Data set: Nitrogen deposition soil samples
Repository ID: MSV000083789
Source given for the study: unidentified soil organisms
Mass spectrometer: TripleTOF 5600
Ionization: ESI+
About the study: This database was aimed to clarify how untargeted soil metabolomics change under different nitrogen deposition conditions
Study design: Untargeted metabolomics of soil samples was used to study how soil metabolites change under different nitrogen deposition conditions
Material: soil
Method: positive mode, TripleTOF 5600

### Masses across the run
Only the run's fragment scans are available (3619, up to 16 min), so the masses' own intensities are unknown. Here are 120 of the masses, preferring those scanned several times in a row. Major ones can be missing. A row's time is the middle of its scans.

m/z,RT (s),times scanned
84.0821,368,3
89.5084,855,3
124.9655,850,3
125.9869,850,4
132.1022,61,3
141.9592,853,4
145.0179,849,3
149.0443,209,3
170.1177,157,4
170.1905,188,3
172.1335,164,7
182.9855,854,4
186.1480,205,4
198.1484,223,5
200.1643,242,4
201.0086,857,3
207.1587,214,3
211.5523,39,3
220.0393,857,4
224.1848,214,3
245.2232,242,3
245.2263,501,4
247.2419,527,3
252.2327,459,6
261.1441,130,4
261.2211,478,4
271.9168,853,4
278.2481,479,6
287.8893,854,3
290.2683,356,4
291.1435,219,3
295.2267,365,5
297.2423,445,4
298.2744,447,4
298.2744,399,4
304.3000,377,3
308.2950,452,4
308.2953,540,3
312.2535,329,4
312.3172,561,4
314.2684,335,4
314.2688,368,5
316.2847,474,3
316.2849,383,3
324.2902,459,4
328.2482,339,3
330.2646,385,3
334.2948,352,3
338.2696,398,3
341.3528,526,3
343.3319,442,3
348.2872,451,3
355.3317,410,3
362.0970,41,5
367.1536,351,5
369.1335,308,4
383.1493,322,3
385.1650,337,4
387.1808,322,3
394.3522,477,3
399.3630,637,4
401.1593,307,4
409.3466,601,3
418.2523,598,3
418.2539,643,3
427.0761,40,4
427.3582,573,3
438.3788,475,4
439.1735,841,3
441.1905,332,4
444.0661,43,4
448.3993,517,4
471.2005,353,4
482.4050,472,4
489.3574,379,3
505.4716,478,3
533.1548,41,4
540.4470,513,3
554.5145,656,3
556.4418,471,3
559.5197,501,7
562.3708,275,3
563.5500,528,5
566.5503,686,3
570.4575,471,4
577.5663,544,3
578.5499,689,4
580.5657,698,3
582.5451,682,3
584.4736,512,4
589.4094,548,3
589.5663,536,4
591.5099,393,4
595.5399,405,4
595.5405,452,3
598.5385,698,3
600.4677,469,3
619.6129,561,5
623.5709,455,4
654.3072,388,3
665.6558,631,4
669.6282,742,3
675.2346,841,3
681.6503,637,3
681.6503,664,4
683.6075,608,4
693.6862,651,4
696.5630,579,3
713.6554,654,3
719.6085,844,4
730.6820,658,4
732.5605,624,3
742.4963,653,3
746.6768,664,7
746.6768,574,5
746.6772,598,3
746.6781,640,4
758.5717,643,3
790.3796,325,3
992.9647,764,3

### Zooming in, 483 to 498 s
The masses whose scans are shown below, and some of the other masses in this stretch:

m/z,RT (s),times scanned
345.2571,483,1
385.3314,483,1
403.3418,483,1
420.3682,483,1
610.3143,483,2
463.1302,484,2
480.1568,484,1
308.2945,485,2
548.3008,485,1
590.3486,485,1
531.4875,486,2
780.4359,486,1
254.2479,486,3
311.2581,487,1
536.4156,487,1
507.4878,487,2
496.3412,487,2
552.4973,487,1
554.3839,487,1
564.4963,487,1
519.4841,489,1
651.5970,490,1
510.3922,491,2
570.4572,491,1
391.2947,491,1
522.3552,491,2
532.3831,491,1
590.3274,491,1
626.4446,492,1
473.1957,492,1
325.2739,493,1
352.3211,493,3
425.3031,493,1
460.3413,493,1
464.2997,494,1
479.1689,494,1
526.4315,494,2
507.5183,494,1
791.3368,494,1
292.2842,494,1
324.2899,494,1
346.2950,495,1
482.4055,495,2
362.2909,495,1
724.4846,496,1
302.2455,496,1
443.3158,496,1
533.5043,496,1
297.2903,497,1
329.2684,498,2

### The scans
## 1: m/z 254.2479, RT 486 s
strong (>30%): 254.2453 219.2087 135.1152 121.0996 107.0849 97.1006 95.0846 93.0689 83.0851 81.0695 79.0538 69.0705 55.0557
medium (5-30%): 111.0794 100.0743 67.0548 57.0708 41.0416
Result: A weak lead: FA 16:1 amide, C16H31NO, [M+H]+. Confidence 0.65.
Annotated peaks:
  57.0708 C4H9+
  67.0548 C5H7+
  69.0705 C5H9+
  79.0538 C6H7+
  81.0695 C6H9+
  83.0851 C6H11+
  95.0846 C7H11+
  97.1006 C7H13+
  107.0849 C8H11+
  254.2453 C16H32NO+ precursor

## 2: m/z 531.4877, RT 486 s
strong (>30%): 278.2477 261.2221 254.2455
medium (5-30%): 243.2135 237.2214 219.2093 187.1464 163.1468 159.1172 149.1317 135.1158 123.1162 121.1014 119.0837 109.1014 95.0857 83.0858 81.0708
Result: By mass alone: 159.1172 C12H15+, 121.1014 C9H13+, 109.1014 C8H13+, 95.0857 C7H11+, 83.0858 C6H11+, 81.0708 C6H9+. No formula scored well. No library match.

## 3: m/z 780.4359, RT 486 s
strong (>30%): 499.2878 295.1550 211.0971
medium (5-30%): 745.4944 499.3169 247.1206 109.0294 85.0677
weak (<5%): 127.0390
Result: C37H66NO16+; most likely C37H62O16 as [M+NH4]+. No structure assigned. Confidence 0.96.
Structure candidates for C37H62O16 [M+NH4]+, most likely first:
  7% CC(C)CC(=O)OCC1OC(COC(=O)CC(C)C)(OC2OC(CO)C(O)C(O)C2OC(=O)CC(C)C)C(OC(=O)CC(C)C)C1OC(=O)CC(C)C
  5% CCC(C)C(=O)OC1C(COC(=O)CC(C)C)OC(COC(=O)CC(C)C)(OC2OC(CO)C(O)C(O)C2OC(=O)CC(C)C)C1OC(=O)CC(C)C
  4% CCC(C)C(=O)OCC1(OC2OC(CO)C(O)C(O)C2OC(=O)CC(C)C)OC(COC(=O)CC(C)C)C(OC(=O)CC(C)C)C1OC(=O)CC(C)C
  84% none of these
Annotated peaks:
  109.0294 C6H5O2+
  211.0971 C11H15O4+
  247.1206 C14H17NO3+•
  295.1550 C16H23O5+
  499.2878 C26H43O9+
  499.3169 C26H45NO8+•

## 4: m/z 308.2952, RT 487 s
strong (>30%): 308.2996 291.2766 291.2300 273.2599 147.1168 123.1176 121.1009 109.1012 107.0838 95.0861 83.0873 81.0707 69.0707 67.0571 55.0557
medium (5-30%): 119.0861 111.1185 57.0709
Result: Formula candidates: C20H38NO+ 0.67. The first would be C20H37NO as [M+H]+. Assuming C20H38NO+: assigned product ions: 273.2599 C20H33+, 147.1168 C11H15+, 123.1176 C9H15+, 121.1009 C9H13+, 119.0861 C9H11+, 109.1012 C8H13+, 95.0861 C7H11+, 81.0707 C6H9+, 69.0707 C5H9+, 57.0709 C4H9+. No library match.

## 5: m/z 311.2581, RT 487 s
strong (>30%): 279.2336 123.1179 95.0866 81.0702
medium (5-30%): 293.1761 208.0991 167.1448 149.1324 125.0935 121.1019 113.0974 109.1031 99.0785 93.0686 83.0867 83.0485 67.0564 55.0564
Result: The ion is C19H35O3+. A better scan would help confirm this. Confidence 0.98.
Structure candidates, most likely first:
  6% S-Methoprene, COC(C)(C)CCCC(C)CC=CC(C)=CC(=O)OC(C)C as [M+H]+
  5% Avocadene 1-acetate, C=CCCCCCCCCCCCC(O)CC(O)COC(C)=O as [M+H-H2O]+
  89% none of these
Annotated peaks:
  81.0702 C6H9+
  83.0485 C5H7O+
  95.0866 C7H11+
  121.1019 C9H13+
  123.1179 C9H15+
  149.1324 C11H17+
  279.2336 C18H31O2+ loss of CH4O

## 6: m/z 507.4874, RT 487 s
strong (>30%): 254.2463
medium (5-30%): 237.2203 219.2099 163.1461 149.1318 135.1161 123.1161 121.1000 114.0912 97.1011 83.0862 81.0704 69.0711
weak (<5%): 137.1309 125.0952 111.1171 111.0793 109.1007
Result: Appears at about the same time as scan 1, and the two masses fit one molecule, C16H31NO, as [M+H]+ there and [2M+H]+ here. That would make the ion C32H63N2O2+.

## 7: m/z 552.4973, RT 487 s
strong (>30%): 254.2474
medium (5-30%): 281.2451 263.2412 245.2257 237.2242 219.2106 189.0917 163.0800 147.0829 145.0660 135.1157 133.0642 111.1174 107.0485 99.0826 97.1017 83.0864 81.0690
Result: Best ion formula, uncertain: C34H66NO4+. A better scan would help confirm this. Confidence 0.79.
Annotated peaks:
  81.0690 C6H9+
  83.0864 C6H11+
  97.1017 C7H13+
  107.0485 C7H7O+
  111.1174 C8H15+
  133.0642 C9H9O+
  145.0660 C10H9O+
  189.0917 C12H13O2+
  219.2106 C16H27+
  245.2257 C18H29+
  254.2474 C16H32NO+

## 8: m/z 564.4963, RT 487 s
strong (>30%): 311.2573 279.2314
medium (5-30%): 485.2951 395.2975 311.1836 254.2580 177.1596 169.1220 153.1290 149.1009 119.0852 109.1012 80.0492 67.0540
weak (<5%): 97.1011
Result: By mass alone: 119.0852 C9H11+, 109.1012 C8H13+, 80.0492 C5H6N+, 67.0540 C5H7+. Formula candidates: C35H66NO4+ 0.28. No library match.

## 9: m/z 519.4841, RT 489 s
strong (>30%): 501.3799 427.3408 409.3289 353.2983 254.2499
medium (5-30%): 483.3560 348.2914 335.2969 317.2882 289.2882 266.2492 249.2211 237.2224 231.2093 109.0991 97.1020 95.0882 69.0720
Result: By mass alone: 97.1020 C7H13+. No formula scored well. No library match.

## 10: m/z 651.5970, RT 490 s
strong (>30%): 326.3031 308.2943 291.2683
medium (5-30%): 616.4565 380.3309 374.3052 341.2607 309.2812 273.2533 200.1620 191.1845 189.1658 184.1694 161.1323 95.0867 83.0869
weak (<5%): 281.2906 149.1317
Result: Possibly a dimer of the ion at 326.3031. By mass alone: 161.1323 C12H17+, 95.0867 C7H11+. No formula scored well. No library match.

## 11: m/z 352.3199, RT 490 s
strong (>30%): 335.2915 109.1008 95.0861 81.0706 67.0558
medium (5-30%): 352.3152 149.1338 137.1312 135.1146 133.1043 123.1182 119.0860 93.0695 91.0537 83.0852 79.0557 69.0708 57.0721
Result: The ion is C22H42NO2+. Confidence 1.00.
Annotated peaks:
  69.0708 C5H9+
  81.0706 C6H9+
  83.0852 C6H11+
  91.0537 C7H7+
  93.0695 C7H9+
  95.0861 C7H11+
  109.1008 C8H13+
  119.0860 C9H11+
  149.1338 C11H17+

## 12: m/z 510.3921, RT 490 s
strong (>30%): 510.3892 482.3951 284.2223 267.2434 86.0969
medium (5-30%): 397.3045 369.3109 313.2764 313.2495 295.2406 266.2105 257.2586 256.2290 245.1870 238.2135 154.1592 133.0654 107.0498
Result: C28H52N3O5+; most likely C28H51N3O5 as [M+H]+. No structure assigned. Confidence 0.98.
Annotated peaks:
  86.0969 C5H12N+
  107.0498 C7H7O+
  133.0654 C9H9O+
  154.1592 C10H20N+
  245.1870 C12H25N2O3+
  256.2290 C15H30NO2+
  257.2586 C15H33N2O+
  266.2105 C16H28NO2+
  267.2434 C16H31N2O+
  284.2223 C16H30NO3+
  313.2495 C17H33N2O3+
  313.2764 C22H35N+•
  369.3109 C21H41N2O3+
  397.3045 C22H41N2O4+
  482.3951 C27H52N3O4+ loss of CO
  510.3892 C28H52N3O5+ precursor

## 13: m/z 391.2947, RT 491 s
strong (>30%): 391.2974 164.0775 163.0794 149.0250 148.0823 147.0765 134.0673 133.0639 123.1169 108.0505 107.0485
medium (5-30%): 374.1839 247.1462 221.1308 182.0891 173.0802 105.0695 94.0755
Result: By mass alone: 147.0765 C5H11N2O3+, 123.1169 C9H15+, 105.0695 C8H9+. No formula scored well. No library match.

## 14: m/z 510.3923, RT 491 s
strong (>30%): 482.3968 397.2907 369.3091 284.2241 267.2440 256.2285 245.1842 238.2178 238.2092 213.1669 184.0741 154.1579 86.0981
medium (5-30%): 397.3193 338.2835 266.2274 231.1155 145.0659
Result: Mass differences fit CO to 482.3968. No formula scored well. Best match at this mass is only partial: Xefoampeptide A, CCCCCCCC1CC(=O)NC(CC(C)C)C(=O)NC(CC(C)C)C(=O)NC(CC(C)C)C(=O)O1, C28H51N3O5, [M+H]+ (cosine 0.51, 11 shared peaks).

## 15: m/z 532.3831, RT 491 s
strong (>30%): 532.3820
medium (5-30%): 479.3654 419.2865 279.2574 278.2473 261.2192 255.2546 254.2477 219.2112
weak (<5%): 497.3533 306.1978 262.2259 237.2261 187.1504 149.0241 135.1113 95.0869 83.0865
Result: By mass alone: 83.0865 C6H11+. No formula scored well. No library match.

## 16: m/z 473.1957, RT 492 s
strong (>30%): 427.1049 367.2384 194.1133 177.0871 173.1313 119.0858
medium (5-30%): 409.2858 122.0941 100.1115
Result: By mass alone: 119.0858 C9H11+, 100.1115 C6H14N+. No formula scored well. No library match.

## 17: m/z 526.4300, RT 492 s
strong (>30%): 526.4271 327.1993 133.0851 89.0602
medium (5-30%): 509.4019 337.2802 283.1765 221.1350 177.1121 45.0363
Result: Mass differences fit NH3 to 509.4019. By mass alone: 89.0602 C4H9O2+. No formula scored well. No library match.

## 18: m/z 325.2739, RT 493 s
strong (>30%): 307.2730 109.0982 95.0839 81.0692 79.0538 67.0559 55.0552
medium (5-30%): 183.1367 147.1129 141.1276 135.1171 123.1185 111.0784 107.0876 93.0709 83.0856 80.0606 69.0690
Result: The ion is C20H37O3+. A better scan would help confirm this.

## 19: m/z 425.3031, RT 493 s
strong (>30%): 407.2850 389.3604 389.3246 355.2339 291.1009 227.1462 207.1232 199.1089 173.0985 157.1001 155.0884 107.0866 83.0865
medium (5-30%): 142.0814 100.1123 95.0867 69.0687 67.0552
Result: By mass alone: 107.0866 C8H11+, 100.1123 C6H14N+, 95.0867 C7H11+, 83.0865 C6H11+, 67.0552 C5H7+. No formula scored well. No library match.

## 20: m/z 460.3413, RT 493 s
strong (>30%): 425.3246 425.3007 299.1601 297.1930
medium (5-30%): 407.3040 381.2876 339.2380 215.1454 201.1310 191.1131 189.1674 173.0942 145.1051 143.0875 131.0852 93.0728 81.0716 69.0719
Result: Best ion formula, uncertain: C28H46NO4+.

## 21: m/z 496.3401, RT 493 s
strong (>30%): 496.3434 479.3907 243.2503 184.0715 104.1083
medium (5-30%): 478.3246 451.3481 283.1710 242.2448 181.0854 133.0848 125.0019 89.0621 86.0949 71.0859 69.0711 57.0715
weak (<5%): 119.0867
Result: The ion is C24H51NO7P+. A better scan would help confirm this.

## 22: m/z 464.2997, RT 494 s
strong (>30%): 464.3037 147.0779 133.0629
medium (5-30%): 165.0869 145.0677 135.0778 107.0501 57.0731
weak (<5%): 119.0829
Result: Best ion formula, uncertain: C26H42NO6+. The call may need more than this one scan.

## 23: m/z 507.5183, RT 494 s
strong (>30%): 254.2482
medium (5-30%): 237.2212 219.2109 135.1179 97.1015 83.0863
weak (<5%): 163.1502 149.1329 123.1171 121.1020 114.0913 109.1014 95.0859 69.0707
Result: By mass alone: 135.1179 C10H15+, 97.1015 C7H13+, 83.0863 C6H11+. No formula scored well. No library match.

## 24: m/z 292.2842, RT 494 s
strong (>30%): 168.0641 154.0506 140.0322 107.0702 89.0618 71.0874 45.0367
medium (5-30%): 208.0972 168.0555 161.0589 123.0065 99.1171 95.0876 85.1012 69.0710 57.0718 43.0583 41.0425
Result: Best ion formula, uncertain: C16H38NO3+.

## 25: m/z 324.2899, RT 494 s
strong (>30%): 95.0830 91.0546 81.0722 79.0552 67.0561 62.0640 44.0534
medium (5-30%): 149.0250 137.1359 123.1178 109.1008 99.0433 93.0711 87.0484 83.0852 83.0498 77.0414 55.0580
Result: The ion is C20H38NO2+. Some main peaks are unassigned, so the spectrum may be mixed.

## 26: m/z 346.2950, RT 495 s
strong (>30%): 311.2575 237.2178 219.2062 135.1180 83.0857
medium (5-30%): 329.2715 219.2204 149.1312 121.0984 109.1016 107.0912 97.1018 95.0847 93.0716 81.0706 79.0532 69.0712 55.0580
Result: A weak lead: MG 16:1, C19H36O4, [M+NH4]+. Another ion of the same compound would help confirm this. Confidence 0.56.
Annotated peaks:
  81.0706 C6H9+
  83.0857 C6H11+
  95.0847 C7H11+
  97.1018 C7H13+
  109.1016 C8H13+
  135.1180 C10H15+
  311.2575 C19H35O3+ loss of H2O + NH3

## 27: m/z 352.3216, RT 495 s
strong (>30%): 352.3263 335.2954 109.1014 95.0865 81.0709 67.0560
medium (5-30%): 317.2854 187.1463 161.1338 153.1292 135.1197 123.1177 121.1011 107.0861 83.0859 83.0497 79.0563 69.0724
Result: C22H42NO2+; most likely C22H38O2 as [M+NH4]+. No structure assigned. Confidence 0.90.
Annotated peaks:
  81.0709 C6H9+
  83.0497 C5H7O+
  83.0859 C6H11+
  95.0865 C7H11+
  107.0861 C8H11+
  109.1014 C8H13+
  121.1011 C9H13+
  123.1177 C9H15+
  161.1338 C12H17+
  317.2854 C22H37O+ loss of H2O + NH3
  335.2954 C22H39O2+ loss of NH3

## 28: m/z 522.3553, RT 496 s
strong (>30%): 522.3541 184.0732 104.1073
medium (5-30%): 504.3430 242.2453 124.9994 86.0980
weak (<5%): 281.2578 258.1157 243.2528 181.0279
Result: Fragments are those of a lysophosphatidylcholine. Mass fits LPC 18:1, C26H52NO7P, as [M+H]+.
Annotated peaks:
  104.1073 C5H14NO+
  124.9994 C2H6O4P+
  184.0732 C5H15NO4P+
  504.3430 C26H51NO6P+ loss of H2O
  522.3541 C26H53NO7P+ precursor

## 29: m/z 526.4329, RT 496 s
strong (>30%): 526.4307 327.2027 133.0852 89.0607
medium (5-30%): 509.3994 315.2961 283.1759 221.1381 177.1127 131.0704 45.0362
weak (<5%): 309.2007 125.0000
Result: C27H60NO8+; most likely C27H56O8 as [M+NH4]+. No structure assigned. Confidence 0.89.
Annotated peaks:
  131.0704 C6H11O3+
  283.1759 C12H27O7+
  327.2027 C14H31O8+
  526.4307 C27H60NO8+ precursor

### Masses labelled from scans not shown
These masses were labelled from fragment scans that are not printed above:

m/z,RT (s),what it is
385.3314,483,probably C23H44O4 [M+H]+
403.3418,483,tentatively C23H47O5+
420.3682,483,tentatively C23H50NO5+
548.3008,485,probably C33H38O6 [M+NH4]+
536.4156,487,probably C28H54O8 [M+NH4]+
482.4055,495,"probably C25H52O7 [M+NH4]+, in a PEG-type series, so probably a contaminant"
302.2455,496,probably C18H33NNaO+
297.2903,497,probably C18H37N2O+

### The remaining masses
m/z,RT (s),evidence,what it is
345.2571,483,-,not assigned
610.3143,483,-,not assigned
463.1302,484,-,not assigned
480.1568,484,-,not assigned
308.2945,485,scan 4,not assigned
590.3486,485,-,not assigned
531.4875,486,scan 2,not assigned
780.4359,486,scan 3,probably C37H62O16 [M+NH4]+
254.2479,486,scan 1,"tentatively FA 16:1 amide, C16H31NO [M+H]+, usually a lab contaminant"
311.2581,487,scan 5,probably C19H35O3+
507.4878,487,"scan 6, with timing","probably [2M+H]+ of the molecule that gives 254.2479 (tentatively FA 16:1 amide), usually a lab contaminant"
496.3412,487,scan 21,probably C24H51NO7P+
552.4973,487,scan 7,tentatively C34H66NO4+
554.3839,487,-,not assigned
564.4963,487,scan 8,not assigned
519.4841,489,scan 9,not assigned
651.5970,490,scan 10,not assigned
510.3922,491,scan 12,probably C28H51N3O5 [M+H]+
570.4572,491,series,"likely a PEG-type polymer or detergent, one of a series with steps of C2H4O"
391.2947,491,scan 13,not assigned
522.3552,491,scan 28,"LPC 18:1, C26H52NO7P [M+H]+"
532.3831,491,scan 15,not assigned
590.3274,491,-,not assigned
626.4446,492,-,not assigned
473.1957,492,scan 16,not assigned
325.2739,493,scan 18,probably C20H37O3+
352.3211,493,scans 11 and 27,probably C22H38O2 [M+NH4]+
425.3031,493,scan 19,not assigned
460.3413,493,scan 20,tentatively C28H46NO4+
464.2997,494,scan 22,tentatively C26H42NO6+
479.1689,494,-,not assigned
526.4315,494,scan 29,"probably C27H56O8 [M+NH4]+, in a PEG-type series, so probably a contaminant"
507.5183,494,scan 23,not assigned
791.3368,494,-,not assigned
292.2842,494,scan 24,tentatively C16H38NO3+
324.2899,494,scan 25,probably C20H38NO2+ (the spectrum may be mixed)
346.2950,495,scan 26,"tentatively MG 16:1, C19H36O4 [M+NH4]+"
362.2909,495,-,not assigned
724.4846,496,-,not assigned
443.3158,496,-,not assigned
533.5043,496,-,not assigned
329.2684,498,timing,probably [M+H]+ of the molecule that gives 346.2950 (tentatively MG 16:1)

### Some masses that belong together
- At 486 s, 2 masses probably come from one molecule, tentatively FA 16:1 amide (C16H31NO), usually a lab contaminant: 254.2479 [M+H]+ and 507.4878 [2M+H]+.
- At 495 s, 2 masses probably come from one molecule, tentatively MG 16:1 (C19H36O4): 346.2950 [M+NH4]+ and 329.2684 [M+H]+.